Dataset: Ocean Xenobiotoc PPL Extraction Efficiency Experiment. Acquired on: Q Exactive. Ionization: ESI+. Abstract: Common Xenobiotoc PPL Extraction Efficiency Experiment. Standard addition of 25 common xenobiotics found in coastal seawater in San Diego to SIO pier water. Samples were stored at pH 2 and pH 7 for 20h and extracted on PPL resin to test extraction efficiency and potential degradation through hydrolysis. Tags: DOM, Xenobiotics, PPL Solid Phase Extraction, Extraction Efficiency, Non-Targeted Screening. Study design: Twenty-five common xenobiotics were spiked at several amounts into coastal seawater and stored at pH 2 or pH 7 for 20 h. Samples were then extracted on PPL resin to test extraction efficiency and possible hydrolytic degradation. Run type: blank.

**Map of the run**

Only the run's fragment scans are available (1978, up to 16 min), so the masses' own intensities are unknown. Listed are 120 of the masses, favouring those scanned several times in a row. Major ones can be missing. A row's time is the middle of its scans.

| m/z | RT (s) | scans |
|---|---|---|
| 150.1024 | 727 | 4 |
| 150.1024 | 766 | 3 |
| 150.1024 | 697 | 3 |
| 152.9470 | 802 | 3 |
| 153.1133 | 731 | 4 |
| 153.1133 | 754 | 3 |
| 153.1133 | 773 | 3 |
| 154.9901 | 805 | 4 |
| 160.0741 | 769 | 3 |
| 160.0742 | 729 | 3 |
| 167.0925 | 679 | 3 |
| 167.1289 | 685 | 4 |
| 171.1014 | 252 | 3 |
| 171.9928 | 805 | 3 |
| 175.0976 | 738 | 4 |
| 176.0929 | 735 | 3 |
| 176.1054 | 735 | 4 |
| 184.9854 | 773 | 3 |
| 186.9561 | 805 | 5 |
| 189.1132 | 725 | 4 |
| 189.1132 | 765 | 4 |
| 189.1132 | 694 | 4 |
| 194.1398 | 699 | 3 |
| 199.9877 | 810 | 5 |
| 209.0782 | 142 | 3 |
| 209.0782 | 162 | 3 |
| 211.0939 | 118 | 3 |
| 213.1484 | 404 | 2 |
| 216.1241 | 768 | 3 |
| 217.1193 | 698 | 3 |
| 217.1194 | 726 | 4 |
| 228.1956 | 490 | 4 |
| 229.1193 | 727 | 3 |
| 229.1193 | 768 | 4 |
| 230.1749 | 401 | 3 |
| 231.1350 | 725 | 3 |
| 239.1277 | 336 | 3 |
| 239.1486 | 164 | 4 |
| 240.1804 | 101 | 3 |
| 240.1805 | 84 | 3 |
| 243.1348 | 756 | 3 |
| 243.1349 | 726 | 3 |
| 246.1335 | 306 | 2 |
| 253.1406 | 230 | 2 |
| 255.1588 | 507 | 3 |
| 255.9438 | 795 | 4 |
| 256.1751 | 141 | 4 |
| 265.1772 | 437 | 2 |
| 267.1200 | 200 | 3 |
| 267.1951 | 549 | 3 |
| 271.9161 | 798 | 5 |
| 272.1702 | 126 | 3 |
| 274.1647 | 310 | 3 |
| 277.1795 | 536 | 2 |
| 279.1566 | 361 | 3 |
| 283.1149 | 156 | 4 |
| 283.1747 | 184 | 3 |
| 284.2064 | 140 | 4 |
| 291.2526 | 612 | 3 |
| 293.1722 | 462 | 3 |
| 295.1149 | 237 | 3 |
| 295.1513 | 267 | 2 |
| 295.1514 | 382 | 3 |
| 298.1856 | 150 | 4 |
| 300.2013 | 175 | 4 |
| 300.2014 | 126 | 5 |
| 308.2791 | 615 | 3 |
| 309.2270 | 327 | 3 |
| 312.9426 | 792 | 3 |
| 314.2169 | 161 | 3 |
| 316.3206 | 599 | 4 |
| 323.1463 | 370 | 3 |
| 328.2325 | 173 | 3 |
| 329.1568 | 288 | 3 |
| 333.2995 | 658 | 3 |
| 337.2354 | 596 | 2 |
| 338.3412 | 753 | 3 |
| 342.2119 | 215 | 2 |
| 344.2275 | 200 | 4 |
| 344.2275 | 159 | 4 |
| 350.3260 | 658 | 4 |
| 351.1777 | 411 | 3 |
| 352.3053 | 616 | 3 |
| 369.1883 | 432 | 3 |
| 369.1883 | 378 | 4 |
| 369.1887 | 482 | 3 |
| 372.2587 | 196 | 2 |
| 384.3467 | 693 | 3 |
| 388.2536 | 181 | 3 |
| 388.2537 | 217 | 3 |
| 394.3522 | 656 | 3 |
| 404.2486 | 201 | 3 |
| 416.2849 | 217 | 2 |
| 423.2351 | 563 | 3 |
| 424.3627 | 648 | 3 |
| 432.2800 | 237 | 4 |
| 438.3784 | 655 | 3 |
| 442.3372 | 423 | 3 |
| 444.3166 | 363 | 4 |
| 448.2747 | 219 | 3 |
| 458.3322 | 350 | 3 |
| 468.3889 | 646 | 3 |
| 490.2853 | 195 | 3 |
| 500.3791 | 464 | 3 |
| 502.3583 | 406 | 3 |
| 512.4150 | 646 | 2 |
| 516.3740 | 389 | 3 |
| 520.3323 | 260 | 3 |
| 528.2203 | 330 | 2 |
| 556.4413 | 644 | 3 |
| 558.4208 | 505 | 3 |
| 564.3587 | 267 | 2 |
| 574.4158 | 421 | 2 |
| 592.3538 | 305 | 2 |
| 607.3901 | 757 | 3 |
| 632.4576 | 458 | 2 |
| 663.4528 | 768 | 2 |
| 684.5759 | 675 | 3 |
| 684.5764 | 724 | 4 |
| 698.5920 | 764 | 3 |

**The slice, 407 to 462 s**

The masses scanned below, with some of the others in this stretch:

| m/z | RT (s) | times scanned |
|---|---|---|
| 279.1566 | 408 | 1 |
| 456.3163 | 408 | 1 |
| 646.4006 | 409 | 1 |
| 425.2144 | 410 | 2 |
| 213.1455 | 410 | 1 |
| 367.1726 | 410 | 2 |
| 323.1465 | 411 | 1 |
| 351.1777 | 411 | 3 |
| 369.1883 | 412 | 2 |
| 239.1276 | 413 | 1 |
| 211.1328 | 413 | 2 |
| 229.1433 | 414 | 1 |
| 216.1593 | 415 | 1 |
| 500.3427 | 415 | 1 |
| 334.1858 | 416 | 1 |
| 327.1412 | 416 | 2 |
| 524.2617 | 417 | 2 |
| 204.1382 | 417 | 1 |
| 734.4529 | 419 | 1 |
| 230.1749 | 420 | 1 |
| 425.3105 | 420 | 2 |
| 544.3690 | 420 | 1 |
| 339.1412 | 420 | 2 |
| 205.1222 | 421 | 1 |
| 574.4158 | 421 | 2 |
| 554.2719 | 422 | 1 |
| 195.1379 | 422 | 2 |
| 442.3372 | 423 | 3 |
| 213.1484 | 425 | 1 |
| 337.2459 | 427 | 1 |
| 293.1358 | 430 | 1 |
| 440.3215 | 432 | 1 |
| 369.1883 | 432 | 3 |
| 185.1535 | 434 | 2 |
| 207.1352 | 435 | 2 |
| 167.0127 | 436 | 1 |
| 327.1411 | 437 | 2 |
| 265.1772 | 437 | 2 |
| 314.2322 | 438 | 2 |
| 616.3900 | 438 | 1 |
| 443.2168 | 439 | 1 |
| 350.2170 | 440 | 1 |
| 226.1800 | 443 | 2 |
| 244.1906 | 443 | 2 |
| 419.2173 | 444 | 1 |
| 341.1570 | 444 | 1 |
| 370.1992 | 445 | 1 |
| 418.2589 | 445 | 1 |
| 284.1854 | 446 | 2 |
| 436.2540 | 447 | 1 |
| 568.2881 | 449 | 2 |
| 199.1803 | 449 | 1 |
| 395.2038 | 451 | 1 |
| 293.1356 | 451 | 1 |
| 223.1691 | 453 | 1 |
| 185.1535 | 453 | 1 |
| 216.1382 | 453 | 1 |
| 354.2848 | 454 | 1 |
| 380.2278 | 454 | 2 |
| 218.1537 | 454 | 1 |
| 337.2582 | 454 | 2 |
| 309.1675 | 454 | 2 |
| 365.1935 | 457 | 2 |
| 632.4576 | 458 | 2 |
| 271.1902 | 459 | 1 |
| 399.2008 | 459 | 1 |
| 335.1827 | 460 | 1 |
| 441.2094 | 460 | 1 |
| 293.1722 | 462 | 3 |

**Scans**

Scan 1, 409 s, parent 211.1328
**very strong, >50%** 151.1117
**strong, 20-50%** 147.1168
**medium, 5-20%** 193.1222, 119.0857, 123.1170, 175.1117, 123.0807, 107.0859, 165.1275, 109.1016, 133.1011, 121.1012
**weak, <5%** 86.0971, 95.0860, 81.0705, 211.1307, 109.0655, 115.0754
C12H19O3+; most likely C12H18O3 as [M+H]+. No structure assigned. Estimated probability 0.89.
Structure candidates for C12H18O3 [M+H]+, most likely first:
Jasmonic acid, CCC=CCC1C(=O)CCC1CC(=O)O (21%)
CCCc1oc(CCC(=O)O)c(C)c1C (in silico) (9%)
other (70%)
Fragment ions:
81.0705: C6H9+
95.0860: C7H11+
107.0859: C8H11+
109.0655: C7H9O+
109.1016: C8H13+
119.0857: C9H11+ loss of C3H8O3
121.1012: C9H13+ loss of C3H6O3
123.1170: C9H15+ loss of C3H4O3
133.1011: C10H13+ loss of C2H6O3
147.1168: C11H15+ loss of CH2O2 + H2O
151.1117: C10H15O+ loss of C2H4O2
165.1275: C11H17O+ loss of CH2O2
175.1117: C12H15O+ loss of 2 H2O
193.1222: C12H17O2+ loss of H2O

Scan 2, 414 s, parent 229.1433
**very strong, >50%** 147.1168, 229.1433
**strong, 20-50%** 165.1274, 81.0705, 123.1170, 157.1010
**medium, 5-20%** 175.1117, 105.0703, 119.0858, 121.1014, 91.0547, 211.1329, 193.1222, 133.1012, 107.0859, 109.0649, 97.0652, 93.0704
[M+H]+ of C12H20O4. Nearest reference: FA 12:2;O2; the fit is partial. Only the carbons, unsaturation and extra oxygens of the chain are known.
Fragment ions:
81.0705: C6H9+
91.0547: C7H7+
93.0704: C7H9+
97.0652: C6H9O+
105.0703: C8H9+
107.0859: C8H11+
109.0649: C7H9O+
119.0858: C9H11+
121.1014: C9H13+
123.1170: C9H15+
133.1012: C10H13+
147.1168: C11H15+
157.1010: C12H13+
165.1274: C11H17O+ loss of CH2O2 + H2O
175.1117: C12H15O+ loss of 3 H2O
193.1222: C12H17O2+ loss of 2 H2O
229.1433: C12H21O4+ precursor

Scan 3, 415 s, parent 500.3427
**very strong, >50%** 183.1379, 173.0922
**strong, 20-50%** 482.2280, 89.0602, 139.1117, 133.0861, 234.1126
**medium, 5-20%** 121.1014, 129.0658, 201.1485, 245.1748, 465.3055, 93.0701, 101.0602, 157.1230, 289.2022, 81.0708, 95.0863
Tentative composition C23H50NO10+. This scan alone may not settle the call. Estimated probability 0.89.
Fragment ions:
81.0708: C6H9+
89.0602: C4H9O2+
93.0701: C7H9+
95.0863: C7H11+
101.0602: C5H9O2+
121.1014: C9H13+
133.0861: C6H13O3+
139.1117: C9H15O+
157.1230: C9H17O2+
183.1379: C11H19O2+
201.1485: C11H21O3+
234.1126: C13H16NO3+
245.1748: C13H25O4+
465.3055: C23H45O9+ loss of H2O + NH3

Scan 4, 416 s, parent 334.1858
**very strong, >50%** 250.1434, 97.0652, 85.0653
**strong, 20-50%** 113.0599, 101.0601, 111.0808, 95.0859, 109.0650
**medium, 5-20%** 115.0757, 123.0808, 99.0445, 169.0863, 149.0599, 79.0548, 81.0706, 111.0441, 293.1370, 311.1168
The ion is C15H28NO7+. This scan alone may not settle the call. Estimated probability 0.94.
Fragment ions:
79.0548: C6H7+
81.0706: C6H9+
85.0653: C5H9O+
95.0859: C7H11+
97.0652: C6H9O+
99.0445: C5H7O2+
101.0601: C5H9O2+
109.0650: C7H9O+
111.0441: C6H7O2+
111.0808: C7H11O+
113.0599: C6H9O2+
115.0757: C6H11O2+
149.0599: C9H9O2+
169.0863: C9H13O3+
250.1434: C14H20NO3+

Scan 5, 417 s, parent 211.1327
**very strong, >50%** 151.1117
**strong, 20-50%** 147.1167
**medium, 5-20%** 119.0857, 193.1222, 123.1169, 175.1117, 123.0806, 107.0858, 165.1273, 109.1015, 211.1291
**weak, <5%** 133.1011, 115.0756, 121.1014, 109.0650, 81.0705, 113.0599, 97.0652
Elutes with scan 2, and the two masses fit one molecule, C12H20O4, as [M+H]+ there and [M+H-H2O]+ here. That would make the ion C12H19O3+.
Structure candidates for C12H18O3 [M+H]+, most likely first:
Jasmonic acid, CCC=CCC1C(=O)CCC1CC(=O)O (21%)
CCCc1oc(CCC(=O)O)c(C)c1C (in silico) (9%)
other (70%)
Fragment ions:
107.0858: C8H11+
109.1015: C8H13+
115.0756: C6H11O2+ loss of C6H8O
119.0857: C9H11+ loss of C3H8O3
121.1014: C9H13+ loss of C3H6O3
123.1169: C9H15+ loss of C3H4O3
133.1011: C10H13+ loss of C2H6O3
147.1167: C11H15+ loss of CH2O2 + H2O
151.1117: C10H15O+ loss of C2H4O2
165.1273: C11H17O+ loss of CH2O2
175.1117: C12H15O+ loss of 2 H2O
193.1222: C12H17O2+ loss of H2O

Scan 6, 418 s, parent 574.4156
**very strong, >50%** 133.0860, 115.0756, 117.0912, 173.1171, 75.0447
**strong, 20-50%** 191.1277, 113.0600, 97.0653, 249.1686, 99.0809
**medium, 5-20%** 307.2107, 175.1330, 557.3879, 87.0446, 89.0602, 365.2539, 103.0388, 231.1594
C27H60NO11+; most likely C27H56O11 as [M+NH4]+. No structure assigned. Estimated probability 0.96.
Fragment ions:
75.0447: C3H7O2+
87.0446: C4H7O2+
89.0602: C4H9O2+
97.0653: C6H9O+
99.0809: C6H11O+
103.0388: C4H7O3+
113.0600: C6H9O2+
115.0756: C6H11O2+
117.0912: C6H13O2+
133.0860: C6H13O3+
173.1171: C9H17O3+
175.1330: C9H19O3+
191.1277: C9H19O4+
231.1594: C12H23O4+

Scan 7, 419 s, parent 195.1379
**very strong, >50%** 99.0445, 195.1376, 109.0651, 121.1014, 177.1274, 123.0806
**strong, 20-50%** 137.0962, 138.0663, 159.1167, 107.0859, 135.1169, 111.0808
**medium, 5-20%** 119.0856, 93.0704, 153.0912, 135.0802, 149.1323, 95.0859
The ion is C12H19O2+. Estimated probability 1.00.
Fragment ions:
93.0704: C7H9+
95.0859: C7H11+
99.0445: C5H7O2+ loss of C7H12
107.0859: C8H11+ loss of C4H8O2
109.0651: C7H9O+ loss of C5H10O
111.0808: C7H11O+ loss of C5H8O
119.0856: C9H11+ loss of C3H8O2
121.1014: C9H13+ loss of C3H6O2
135.0802: C9H11O+ loss of C3H8O
135.1169: C10H15+ loss of C2H4O2
137.0962: C9H13O+ loss of C3H6O
149.1323: C11H17+ loss of CH2O2
153.0912: C9H13O2+ loss of C3H6
159.1167: C12H15+ loss of 2 H2O
177.1274: C12H17O+ loss of H2O
195.1376: C12H19O2+ precursor

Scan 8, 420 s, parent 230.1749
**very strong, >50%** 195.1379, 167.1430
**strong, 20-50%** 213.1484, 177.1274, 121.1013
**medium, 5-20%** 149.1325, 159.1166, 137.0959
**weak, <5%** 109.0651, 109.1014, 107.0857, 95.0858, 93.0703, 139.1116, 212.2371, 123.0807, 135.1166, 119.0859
C12H24NO3+; most likely C12H20O3 as [M+NH4]+. No structure assigned. Estimated probability 0.94. Class: Lactones.
Fragment ions:
109.0651: C7H9O+
109.1014: C8H13+
121.1013: C9H13+
137.0959: C9H13O+
149.1325: C11H17+
159.1166: C12H15+
167.1430: C11H19O+ loss of CH5NO2
177.1274: C12H17O+ loss of 2 H2O + NH3
195.1379: C12H19O2+ loss of H2O + NH3
213.1484: C12H21O3+ loss of NH3

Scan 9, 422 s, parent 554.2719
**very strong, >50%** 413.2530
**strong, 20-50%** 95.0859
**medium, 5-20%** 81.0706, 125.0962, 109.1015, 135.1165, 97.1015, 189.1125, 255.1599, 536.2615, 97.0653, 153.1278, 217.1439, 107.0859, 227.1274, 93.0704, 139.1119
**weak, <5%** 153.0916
Candidate ion formulas, none certain: C29H41NNaO8+ 0.50. The first would be C29H41NO8 as [M+Na]+. Assuming C29H41NNaO8+: fragment formulas: 536.2615 C29H39NNaO7+, 255.1599 C14H23O4+, 217.1439 C11H21O4+, 189.1125 C9H17O4+, 153.1278 C10H17O+, 153.0916 C9H13O2+, 139.1119 C9H15O+, 135.1165 C10H15+, 125.0962 C8H13O+, 109.1015 C8H13+, 107.0859 C8H11+, 97.1015 C7H13+, 97.0653 C6H9O+, 95.0859 C7H11+, 93.0704 C7H9+, 81.0706 C6H9+.

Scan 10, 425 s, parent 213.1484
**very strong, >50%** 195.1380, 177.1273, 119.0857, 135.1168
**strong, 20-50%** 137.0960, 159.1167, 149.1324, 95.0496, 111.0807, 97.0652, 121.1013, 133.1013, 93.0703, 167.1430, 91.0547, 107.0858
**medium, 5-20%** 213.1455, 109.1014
C12H21O3+; most likely C12H20O3 as [M+H]+. No structure assigned. Estimated probability 0.88.
Fragment ions:
91.0547: C7H7+
93.0703: C7H9+
95.0496: C6H7O+
97.0652: C6H9O+
107.0858: C8H11+
109.1014: C8H13+
111.0807: C7H11O+
119.0857: C9H11+
121.1013: C9H13+ loss of C3H8O3
133.1013: C10H13+
135.1168: C10H15+ loss of C2H6O3
137.0960: C9H13O+ loss of C3H8O2
149.1324: C11H17+ loss of CH2O2 + H2O
159.1167: C12H15+ loss of 3 H2O
167.1430: C11H19O+ loss of CH2O2
177.1273: C12H17O+ loss of 2 H2O
195.1380: C12H19O2+ loss of H2O

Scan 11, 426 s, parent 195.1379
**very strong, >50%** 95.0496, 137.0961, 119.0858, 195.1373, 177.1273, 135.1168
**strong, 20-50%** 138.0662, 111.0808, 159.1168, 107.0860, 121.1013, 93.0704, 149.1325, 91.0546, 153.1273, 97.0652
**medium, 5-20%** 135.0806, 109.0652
Elutes with scan 8, and together they fit one molecule, C12H20O3, as [M+NH4]+ there and [M+H-H2O]+ here. So this ion is probably C12H19O2+.
Fragment ions:
91.0546: C7H7+
93.0704: C7H9+
95.0496: C6H7O+
97.0652: C6H9O+ loss of C6H10O
107.0860: C8H11+ loss of C4H8O2
109.0652: C7H9O+ loss of C5H10O
111.0808: C7H11O+ loss of C5H8O
119.0858: C9H11+ loss of C3H8O2
121.1013: C9H13+ loss of C3H6O2
135.0806: C9H11O+ loss of C3H8O
135.1168: C10H15+ loss of C2H4O2
137.0961: C9H13O+ loss of C3H6O
149.1325: C11H17+ loss of CH2O2
153.1273: C10H17O+ loss of C2H2O
159.1168: C12H15+ loss of 2 H2O
177.1273: C12H17O+ loss of H2O
195.1373: C12H19O2+ precursor

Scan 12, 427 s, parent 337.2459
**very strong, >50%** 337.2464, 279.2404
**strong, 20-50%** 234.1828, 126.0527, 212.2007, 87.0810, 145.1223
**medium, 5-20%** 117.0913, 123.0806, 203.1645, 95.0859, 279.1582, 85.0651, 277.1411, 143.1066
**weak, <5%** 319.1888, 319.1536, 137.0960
Fragments with one fitting formula: 145.1223 C8H17O2+, 117.0913 C6H13O2+, 95.0859 C7H11+, 87.0810 C5H11O+, 85.0651 C5H9O+.

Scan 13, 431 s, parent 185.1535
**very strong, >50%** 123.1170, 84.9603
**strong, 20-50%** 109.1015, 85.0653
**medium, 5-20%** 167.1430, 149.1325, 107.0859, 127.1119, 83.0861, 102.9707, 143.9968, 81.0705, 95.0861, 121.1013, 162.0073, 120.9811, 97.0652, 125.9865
C11H21O2+; most likely C11H20O2 as [M+H]+. No structure assigned. Estimated probability 0.92.
Fragment ions:
81.0705: C6H9+
83.0861: C6H11+
85.0653: C5H9O+
95.0861: C7H11+ loss of C4H10O2
97.0652: C6H9O+ loss of C5H12O
107.0859: C8H11+
109.1015: C8H13+ loss of C3H8O2
121.1013: C9H13+
123.1170: C9H15+ loss of C2H6O2
127.1119: C8H15O+ loss of C3H6O
149.1325: C11H17+ loss of 2 H2O
167.1430: C11H19O+ loss of H2O

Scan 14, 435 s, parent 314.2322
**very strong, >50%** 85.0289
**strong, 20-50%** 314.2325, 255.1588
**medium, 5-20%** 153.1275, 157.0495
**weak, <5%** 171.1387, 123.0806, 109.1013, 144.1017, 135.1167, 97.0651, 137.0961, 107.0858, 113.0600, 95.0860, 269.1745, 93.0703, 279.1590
acylcarnitine; CAR 10:1; C17H31NO4; [M+H]+. The chain is known only by its carbons and double bonds.
Fragment ions:
85.0289: C4H5O2+
153.1275: C10H17O+
157.0495: C7H9O4+
255.1588: C14H23O4+ loss of C3H9N
314.2325: C17H32NO4+ precursor

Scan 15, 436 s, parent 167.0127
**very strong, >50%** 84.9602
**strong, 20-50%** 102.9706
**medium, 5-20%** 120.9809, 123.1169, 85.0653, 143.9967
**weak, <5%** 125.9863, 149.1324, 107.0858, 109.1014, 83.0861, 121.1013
Likely inorganic or metal-containing ion. Estimated probability 0.80.

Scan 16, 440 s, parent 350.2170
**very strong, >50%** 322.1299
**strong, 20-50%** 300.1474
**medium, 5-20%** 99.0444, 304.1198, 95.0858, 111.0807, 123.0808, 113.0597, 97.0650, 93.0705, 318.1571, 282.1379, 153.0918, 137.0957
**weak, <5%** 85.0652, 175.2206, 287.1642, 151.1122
Tentative composition C16H32NO7+. The call may need more than this one scan. Some main peaks are unassigned, so the spectrum may be mixed.

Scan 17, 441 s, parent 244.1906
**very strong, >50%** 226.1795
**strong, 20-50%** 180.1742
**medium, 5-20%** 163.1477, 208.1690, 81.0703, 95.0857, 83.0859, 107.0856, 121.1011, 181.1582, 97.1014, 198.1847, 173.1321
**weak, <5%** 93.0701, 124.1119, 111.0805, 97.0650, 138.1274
C13H26NO3+; most likely C13H25NO3 as [M+H]+. No structure assigned.

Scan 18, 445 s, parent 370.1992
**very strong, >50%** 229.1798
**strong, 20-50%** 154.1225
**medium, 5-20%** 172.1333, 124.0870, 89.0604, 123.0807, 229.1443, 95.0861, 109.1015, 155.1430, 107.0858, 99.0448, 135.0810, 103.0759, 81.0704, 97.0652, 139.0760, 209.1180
LPE 10:0, C15H32NO7P, [M+H]+; lysophosphatidylethanolamine by its class-specific fragments. Branching and the place of the chain on the backbone are not determined.
Fragment ions:
81.0704: C6H9+
89.0604: C4H9O2+
95.0861: C7H11+
97.0652: C6H9O+
99.0448: C5H7O2+
103.0759: C5H11O2+
107.0858: C8H11+
109.1015: C8H13+
135.0810: C9H11O+
139.0760: C8H11O2+
154.1225: C9H16NO+
155.1430: C10H19O+
172.1333: C9H18NO2+
209.1180: C12H17O3+
229.1443: C12H21O4+
229.1798: C13H25O3+

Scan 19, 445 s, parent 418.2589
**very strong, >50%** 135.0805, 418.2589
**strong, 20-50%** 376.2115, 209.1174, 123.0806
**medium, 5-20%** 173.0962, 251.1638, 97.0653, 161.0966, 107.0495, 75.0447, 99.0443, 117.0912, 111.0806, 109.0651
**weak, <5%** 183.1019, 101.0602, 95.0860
C24H36NO5+; most likely C24H35NO5 as [M+H]+. No structure assigned. Estimated probability 0.94.
Structure candidates for C24H35NO5 [M+H]+, most likely first:
CC(C)OCC(O)COc1ccc(C(C)(C)c2ccc(OCC(O)CN)cc2)cc1 (in silico) (14%)
other (86%)
Fragment ions:
75.0447: C3H7O2+
95.0860: C7H11+
97.0653: C6H9O+
99.0443: C5H7O2+
101.0602: C5H9O2+
107.0495: C7H7O+
109.0651: C7H9O+
111.0806: C7H11O+
117.0912: C6H13O2+
135.0805: C9H11O+
161.0966: C11H13O+
173.0962: C12H13O+
183.1019: C10H15O3+
209.1174: C12H17O3+
376.2115: C21H30NO5+ loss of C3H6
418.2589: C24H36NO5+ precursor

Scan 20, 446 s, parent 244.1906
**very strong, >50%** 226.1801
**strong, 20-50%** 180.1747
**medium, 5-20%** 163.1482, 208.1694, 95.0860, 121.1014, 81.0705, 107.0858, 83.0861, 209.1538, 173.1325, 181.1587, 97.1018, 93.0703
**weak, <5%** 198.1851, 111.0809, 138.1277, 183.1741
C13H26NO3+; most likely C13H25NO3 as [M+H]+. No structure assigned. Estimated probability 0.98. Class: Fatty Acyls.
Structure candidates for C13H25NO3 [M+H]+, most likely first:
13-amino-13-oxotridecanoic acid, NC(=O)CCCCCCCCCCCC(=O)O (in silico) (21%)
other (79%)
Fragment ions:
81.0705: C6H9+
83.0861: C6H11+
93.0703: C7H9+
95.0860: C7H11+
97.1018: C7H13+
107.0858: C8H11+
121.1014: C9H13+
163.1482: C12H19+
173.1325: C13H17+
180.1747: C12H22N+ loss of CH2O2 + H2O
181.1587: C12H21O+ loss of CH5NO2
198.1851: C12H24NO+ loss of CH2O2
208.1694: C13H22NO+ loss of 2 H2O
209.1538: C13H21O2+ loss of H2O + NH3
226.1801: C13H24NO2+ loss of H2O

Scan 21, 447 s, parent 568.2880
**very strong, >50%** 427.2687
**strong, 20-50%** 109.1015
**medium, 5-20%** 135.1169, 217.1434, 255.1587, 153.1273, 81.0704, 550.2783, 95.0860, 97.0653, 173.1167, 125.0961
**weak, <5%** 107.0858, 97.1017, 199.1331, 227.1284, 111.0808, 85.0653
Fragments with one fitting formula: 135.1169 C10H15+, 125.0961 C8H13O+, 109.1015 C8H13+, 97.0653 C6H9O+, 95.0860 C7H11+, 81.0704 C6H9+.

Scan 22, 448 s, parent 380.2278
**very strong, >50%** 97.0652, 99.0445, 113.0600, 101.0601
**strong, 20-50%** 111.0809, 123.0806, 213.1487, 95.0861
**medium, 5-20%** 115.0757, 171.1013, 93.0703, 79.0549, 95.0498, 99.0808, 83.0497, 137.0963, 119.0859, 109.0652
C17H34NO8+; most likely C17H30O8 as [M+NH4]+. No structure assigned. Estimated probability 0.92.
Fragment ions:
79.0549: C6H7+
83.0497: C5H7O+
93.0703: C7H9+
95.0498: C6H7O+
95.0861: C7H11+
97.0652: C6H9O+
99.0445: C5H7O2+
99.0808: C6H11O+
101.0601: C5H9O2+
109.0652: C7H9O+
111.0809: C7H11O+
113.0600: C6H9O2+
115.0757: C6H11O2+
119.0859: C9H11+
137.0963: C9H13O+
171.1013: C9H15O3+
213.1487: C12H21O3+

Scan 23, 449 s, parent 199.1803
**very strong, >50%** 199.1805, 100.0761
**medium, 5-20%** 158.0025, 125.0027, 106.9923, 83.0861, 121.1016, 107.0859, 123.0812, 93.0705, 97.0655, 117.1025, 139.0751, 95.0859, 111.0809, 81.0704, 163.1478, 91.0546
C11H23N2O+; most likely C11H22N2O as [M+H]+. No structure assigned. Estimated probability 0.72.
Fragment ions:
81.0704: C6H9+
83.0861: C6H11+
91.0546: C7H7+
93.0705: C7H9+
95.0859: C7H11+
97.0655: C6H9O+
100.0761: C5H10NO+ loss of C6H13N
107.0859: C8H11+
111.0809: C7H11O+ loss of C4H12N2
117.1025: C5H13N2O+ loss of C6H10
121.1016: C9H13+
199.1805: C11H23N2O+ precursor

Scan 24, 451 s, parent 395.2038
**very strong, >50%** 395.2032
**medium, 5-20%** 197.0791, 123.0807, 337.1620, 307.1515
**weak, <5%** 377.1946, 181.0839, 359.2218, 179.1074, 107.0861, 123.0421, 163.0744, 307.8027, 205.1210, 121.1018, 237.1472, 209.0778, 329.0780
Precursor loses H2O to 377.1946. Fragments with one fitting formula: 121.1018 C9H13+, 107.0861 C8H11+.

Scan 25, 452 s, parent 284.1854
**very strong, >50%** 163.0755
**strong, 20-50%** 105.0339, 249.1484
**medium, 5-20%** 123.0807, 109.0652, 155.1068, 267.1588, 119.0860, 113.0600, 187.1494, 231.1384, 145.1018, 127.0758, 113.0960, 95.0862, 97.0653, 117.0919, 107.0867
C15H26NO4+; most likely C15H22O4 as [M+NH4]+. No structure assigned. Estimated probability 0.91.
Fragment ions:
95.0862: C7H11+
97.0653: C6H9O+
105.0339: C7H5O+
107.0867: C8H11+
109.0652: C7H9O+
113.0600: C6H9O2+
113.0960: C7H13O+
117.0919: C6H13O2+
119.0860: C9H11+
127.0758: C7H11O2+
145.1018: C11H13+
155.1068: C9H15O2+
187.1494: C14H19+
231.1384: C15H19O2+ loss of 2 H2O + NH3
249.1484: C15H21O3+ loss of H2O + NH3
267.1588: C15H23O4+ loss of NH3

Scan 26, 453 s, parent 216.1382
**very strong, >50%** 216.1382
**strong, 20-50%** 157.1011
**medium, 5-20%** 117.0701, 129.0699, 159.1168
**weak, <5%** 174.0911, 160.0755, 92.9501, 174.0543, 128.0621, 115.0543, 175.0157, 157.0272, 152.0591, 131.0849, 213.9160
The ion is C14H18NO+. Estimated probability 0.99.
Fragment ions:
117.0701: C9H9+ loss of C5H9NO
129.0699: C10H9+ loss of C4H9NO
157.1011: C12H13+ loss of C2H5NO
159.1168: C12H15+ loss of C2H3NO
160.0755: C10H10NO+ loss of C4H8
174.0911: C11H12NO+ loss of C3H6
216.1382: C14H18NO+ precursor

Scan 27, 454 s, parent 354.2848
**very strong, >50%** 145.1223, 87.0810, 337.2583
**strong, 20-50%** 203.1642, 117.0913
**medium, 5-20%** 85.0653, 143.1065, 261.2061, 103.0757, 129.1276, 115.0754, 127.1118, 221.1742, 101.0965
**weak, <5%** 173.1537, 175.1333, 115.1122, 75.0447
C17H40NO6+; most likely C17H36O6 as [M+NH4]+. No structure assigned. Estimated probability 0.99.
Structure candidates for C17H36O6 [M+NH4]+, most likely first:
CCOCC(C)OCC(C)OCC(C)OCC(C)OCC(C)O (10%)
other (90%)
Fragment ions:
85.0653: C5H9O+
87.0810: C5H11O+
101.0965: C6H13O+
103.0757: C5H11O2+
115.0754: C6H11O2+
117.0913: C6H13O2+
127.1118: C8H15O+
129.1276: C8H17O+
143.1065: C8H15O2+
145.1223: C8H17O2+
173.1537: C10H21O2+
261.2061: C14H29O4+
337.2583: C17H37O6+ loss of NH3

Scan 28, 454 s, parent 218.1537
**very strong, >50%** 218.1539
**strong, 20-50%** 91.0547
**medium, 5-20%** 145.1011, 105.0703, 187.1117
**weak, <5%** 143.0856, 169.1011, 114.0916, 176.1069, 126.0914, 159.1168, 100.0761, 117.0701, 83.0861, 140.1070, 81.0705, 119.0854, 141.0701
C14H20NO+; most likely C14H19NO as [M+H]+. No structure assigned. Estimated probability 0.73.
Fragment ions:
81.0705: C6H9+
83.0861: C6H11+
91.0547: C7H7+
100.0761: C5H10NO+
105.0703: C8H9+
114.0916: C6H12NO+
117.0701: C9H9+
126.0914: C7H12NO+ loss of C7H8
140.1070: C8H14NO+ loss of C6H6
143.0856: C11H11+ loss of C3H9NO
145.1011: C11H13+ loss of C3H7NO
159.1168: C12H15+ loss of C2H5NO
169.1011: C13H13+
176.1069: C11H14NO+ loss of C3H6
187.1117: C13H15O+ loss of CH5N
218.1539: C14H20NO+ precursor

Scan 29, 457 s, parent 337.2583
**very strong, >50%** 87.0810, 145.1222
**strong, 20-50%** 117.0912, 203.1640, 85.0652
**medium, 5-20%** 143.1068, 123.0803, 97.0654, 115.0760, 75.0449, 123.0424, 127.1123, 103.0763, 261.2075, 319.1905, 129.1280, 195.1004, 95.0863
Appears at about the same time as scan 27, and together they fit one molecule, C17H36O6, as [M+NH4]+ there and [M+H]+ here. The ion is then C17H37O6+.
Structure candidates for C17H36O6 [M+H]+, most likely first:
CCOCC(C)OCC(C)OCC(C)OCC(C)OCC(C)O (34%)
CCOC(C)COC(C)COC(C)COC(C)COC(C)CO (8%)
other (58%)
Fragment ions:
75.0449: C3H7O2+
85.0652: C5H9O+
87.0810: C5H11O+
95.0863: C7H11+
97.0654: C6H9O+
103.0763: C5H11O2+
115.0760: C6H11O2+
117.0912: C6H13O2+
127.1123: C8H15O+
129.1280: C8H17O+
143.1068: C8H15O2+
145.1222: C8H17O2+
203.1640: C11H23O3+
261.2075: C14H29O4+ loss of C3H8O2

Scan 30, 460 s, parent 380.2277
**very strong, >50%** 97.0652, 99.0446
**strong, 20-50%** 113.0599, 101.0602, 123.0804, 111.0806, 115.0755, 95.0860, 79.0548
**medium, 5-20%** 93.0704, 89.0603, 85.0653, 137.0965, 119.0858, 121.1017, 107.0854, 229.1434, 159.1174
C17H34NO8+; most likely C17H30O8 as [M+NH4]+. No structure assigned. Estimated probability 0.91.
Fragment ions:
79.0548: C6H7+
85.0653: C5H9O+
89.0603: C4H9O2+
93.0704: C7H9+
95.0860: C7H11+
97.0652: C6H9O+
99.0446: C5H7O2+
101.0602: C5H9O2+
107.0854: C8H11+
111.0806: C7H11O+
113.0599: C6H9O2+
115.0755: C6H11O2+
119.0858: C9H11+
121.1017: C9H13+
137.0965: C9H13O+
159.1174: C12H15+
229.1434: C12H21O4+

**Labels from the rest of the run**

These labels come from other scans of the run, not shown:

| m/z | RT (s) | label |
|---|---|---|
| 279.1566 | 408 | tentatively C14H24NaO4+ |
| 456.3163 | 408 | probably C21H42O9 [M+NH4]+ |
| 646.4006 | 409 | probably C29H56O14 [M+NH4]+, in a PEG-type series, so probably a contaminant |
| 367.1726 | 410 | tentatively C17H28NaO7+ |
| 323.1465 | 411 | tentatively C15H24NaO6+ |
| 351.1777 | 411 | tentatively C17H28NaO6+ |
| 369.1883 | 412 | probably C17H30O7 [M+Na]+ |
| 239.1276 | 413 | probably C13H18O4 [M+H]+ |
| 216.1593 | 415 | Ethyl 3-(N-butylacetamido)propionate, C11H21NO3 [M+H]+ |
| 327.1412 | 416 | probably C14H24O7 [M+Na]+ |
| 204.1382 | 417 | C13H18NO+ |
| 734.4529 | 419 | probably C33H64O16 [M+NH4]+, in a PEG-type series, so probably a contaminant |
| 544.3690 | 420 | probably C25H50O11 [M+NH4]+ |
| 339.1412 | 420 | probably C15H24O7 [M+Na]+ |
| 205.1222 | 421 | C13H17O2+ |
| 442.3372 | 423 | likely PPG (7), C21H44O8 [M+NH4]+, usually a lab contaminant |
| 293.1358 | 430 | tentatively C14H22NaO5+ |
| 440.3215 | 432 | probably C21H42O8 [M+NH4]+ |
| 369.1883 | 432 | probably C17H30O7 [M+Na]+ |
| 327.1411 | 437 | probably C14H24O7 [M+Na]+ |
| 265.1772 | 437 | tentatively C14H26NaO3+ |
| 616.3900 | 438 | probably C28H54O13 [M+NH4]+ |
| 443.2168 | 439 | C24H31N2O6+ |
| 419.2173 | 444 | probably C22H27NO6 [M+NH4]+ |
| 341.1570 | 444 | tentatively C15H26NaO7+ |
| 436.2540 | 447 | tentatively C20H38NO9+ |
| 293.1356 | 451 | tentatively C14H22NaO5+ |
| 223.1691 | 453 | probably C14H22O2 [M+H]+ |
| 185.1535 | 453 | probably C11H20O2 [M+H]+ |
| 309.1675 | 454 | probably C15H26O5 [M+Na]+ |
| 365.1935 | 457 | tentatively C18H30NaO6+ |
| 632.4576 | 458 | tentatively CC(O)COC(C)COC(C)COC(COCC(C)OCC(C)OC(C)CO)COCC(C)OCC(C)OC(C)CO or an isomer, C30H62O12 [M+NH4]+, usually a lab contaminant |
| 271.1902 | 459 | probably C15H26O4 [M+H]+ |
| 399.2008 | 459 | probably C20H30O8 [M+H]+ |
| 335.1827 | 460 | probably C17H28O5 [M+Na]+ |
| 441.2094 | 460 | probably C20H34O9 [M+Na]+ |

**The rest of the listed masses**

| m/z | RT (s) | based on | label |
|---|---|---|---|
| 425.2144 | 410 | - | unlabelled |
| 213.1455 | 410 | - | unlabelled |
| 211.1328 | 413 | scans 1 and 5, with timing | probably [M+H-H2O]+ of the molecule that gives 229.1433 (tentatively FA 12:2;O2 or an isomer) |
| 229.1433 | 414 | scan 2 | tentatively FA 12:2;O2 or an isomer, C12H20O4 [M+H]+ |
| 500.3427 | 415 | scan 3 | tentatively C23H50NO10+ |
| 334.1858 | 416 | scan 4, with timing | probably [M+NH4]+ of the molecule that gives 339.1412 (C15H24O7) |
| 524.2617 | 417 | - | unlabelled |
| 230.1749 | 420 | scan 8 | probably C12H20O3 [M+NH4]+ |
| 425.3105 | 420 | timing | probably [M+H]+ of the molecule that gives 442.3372 (likely PPG (7)), usually a lab contaminant |
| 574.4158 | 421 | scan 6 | probably C27H56O11 [M+NH4]+ |
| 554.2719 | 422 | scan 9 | unlabelled |
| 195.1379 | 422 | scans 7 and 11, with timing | probably [M+H-H2O]+ of the molecule that gives 213.1484 (C12H20O3) |
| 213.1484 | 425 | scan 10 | probably C12H20O3 [M+H]+ |
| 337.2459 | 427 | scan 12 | unlabelled |
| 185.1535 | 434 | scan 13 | probably C11H20O2 [M+H]+ |
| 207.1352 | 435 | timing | probably [M+Na]+ of the molecule that gives 185.1535 (C11H20O2) |
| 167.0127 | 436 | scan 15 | probably an inorganic or metal-containing ion |
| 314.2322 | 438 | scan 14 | CAR 10:1, C17H31NO4 [M+H]+ |
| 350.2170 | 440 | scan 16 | tentatively C16H32NO7+ (the spectrum may be mixed) |
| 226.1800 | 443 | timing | probably [M+H-H2O]+ of the molecule that gives 244.1906 (C13H25NO3) |
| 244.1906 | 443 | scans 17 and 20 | probably C13H25NO3 [M+H]+ |
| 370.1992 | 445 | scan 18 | LPE 10:0, C15H32NO7P [M+H]+ |
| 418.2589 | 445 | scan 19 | probably C24H35NO5 [M+H]+ |
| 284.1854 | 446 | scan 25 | probably C15H22O4 [M+NH4]+ |
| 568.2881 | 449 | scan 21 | unlabelled |
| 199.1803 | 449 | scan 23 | probably C11H22N2O [M+H]+ |
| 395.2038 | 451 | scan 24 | unlabelled |
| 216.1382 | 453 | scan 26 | C14H18NO+ |
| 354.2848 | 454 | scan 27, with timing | probably [M+NH4]+ of the molecule that gives 337.2582 (C17H36O6) |
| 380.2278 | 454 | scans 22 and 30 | probably C17H30O8 [M+NH4]+ |
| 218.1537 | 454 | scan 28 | probably C14H19NO [M+H]+ |
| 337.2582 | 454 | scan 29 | probably C17H36O6 [M+H]+ |
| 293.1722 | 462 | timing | probably [M+Na]+ of the molecule that gives 271.1902 (C15H26O4) |

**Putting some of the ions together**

- At 414 s, 2 masses probably come from one molecule, tentatively FA 12:2;O2 or an isomer (C12H20O4): 229.1433 [M+H]+ and 211.1328 [M+H-H2O]+.
- At 420 s, 2 masses probably come from one molecule, C15H24O7: 339.1412 [M+Na]+ and 334.1858 [M+NH4]+.
- At 423 s, 2 masses probably come from one molecule, likely PPG (7) (C21H44O8), usually a lab contaminant: 442.3372 [M+NH4]+ and 425.3105 [M+H]+.
- At 425 s, 2 masses probably come from one molecule, C12H20O3: 213.1484 [M+H]+ and 195.1379 [M+H-H2O]+.
- At 434 s, 2 masses probably come from one molecule, C11H20O2: 185.1535 [M+H]+ and 207.1352 [M+Na]+.
- At 443 s, 2 masses probably come from one molecule, C13H25NO3: 244.1906 [M+H]+ and 226.1800 [M+H-H2O]+.
- At 454 s, 2 masses probably come from one molecule, C17H36O6: 337.2582 [M+H]+ and 354.2848 [M+NH4]+.
- At 459 s, 2 masses probably come from one molecule, C15H26O4: 271.1902 [M+H]+ and 293.1722 [M+Na]+.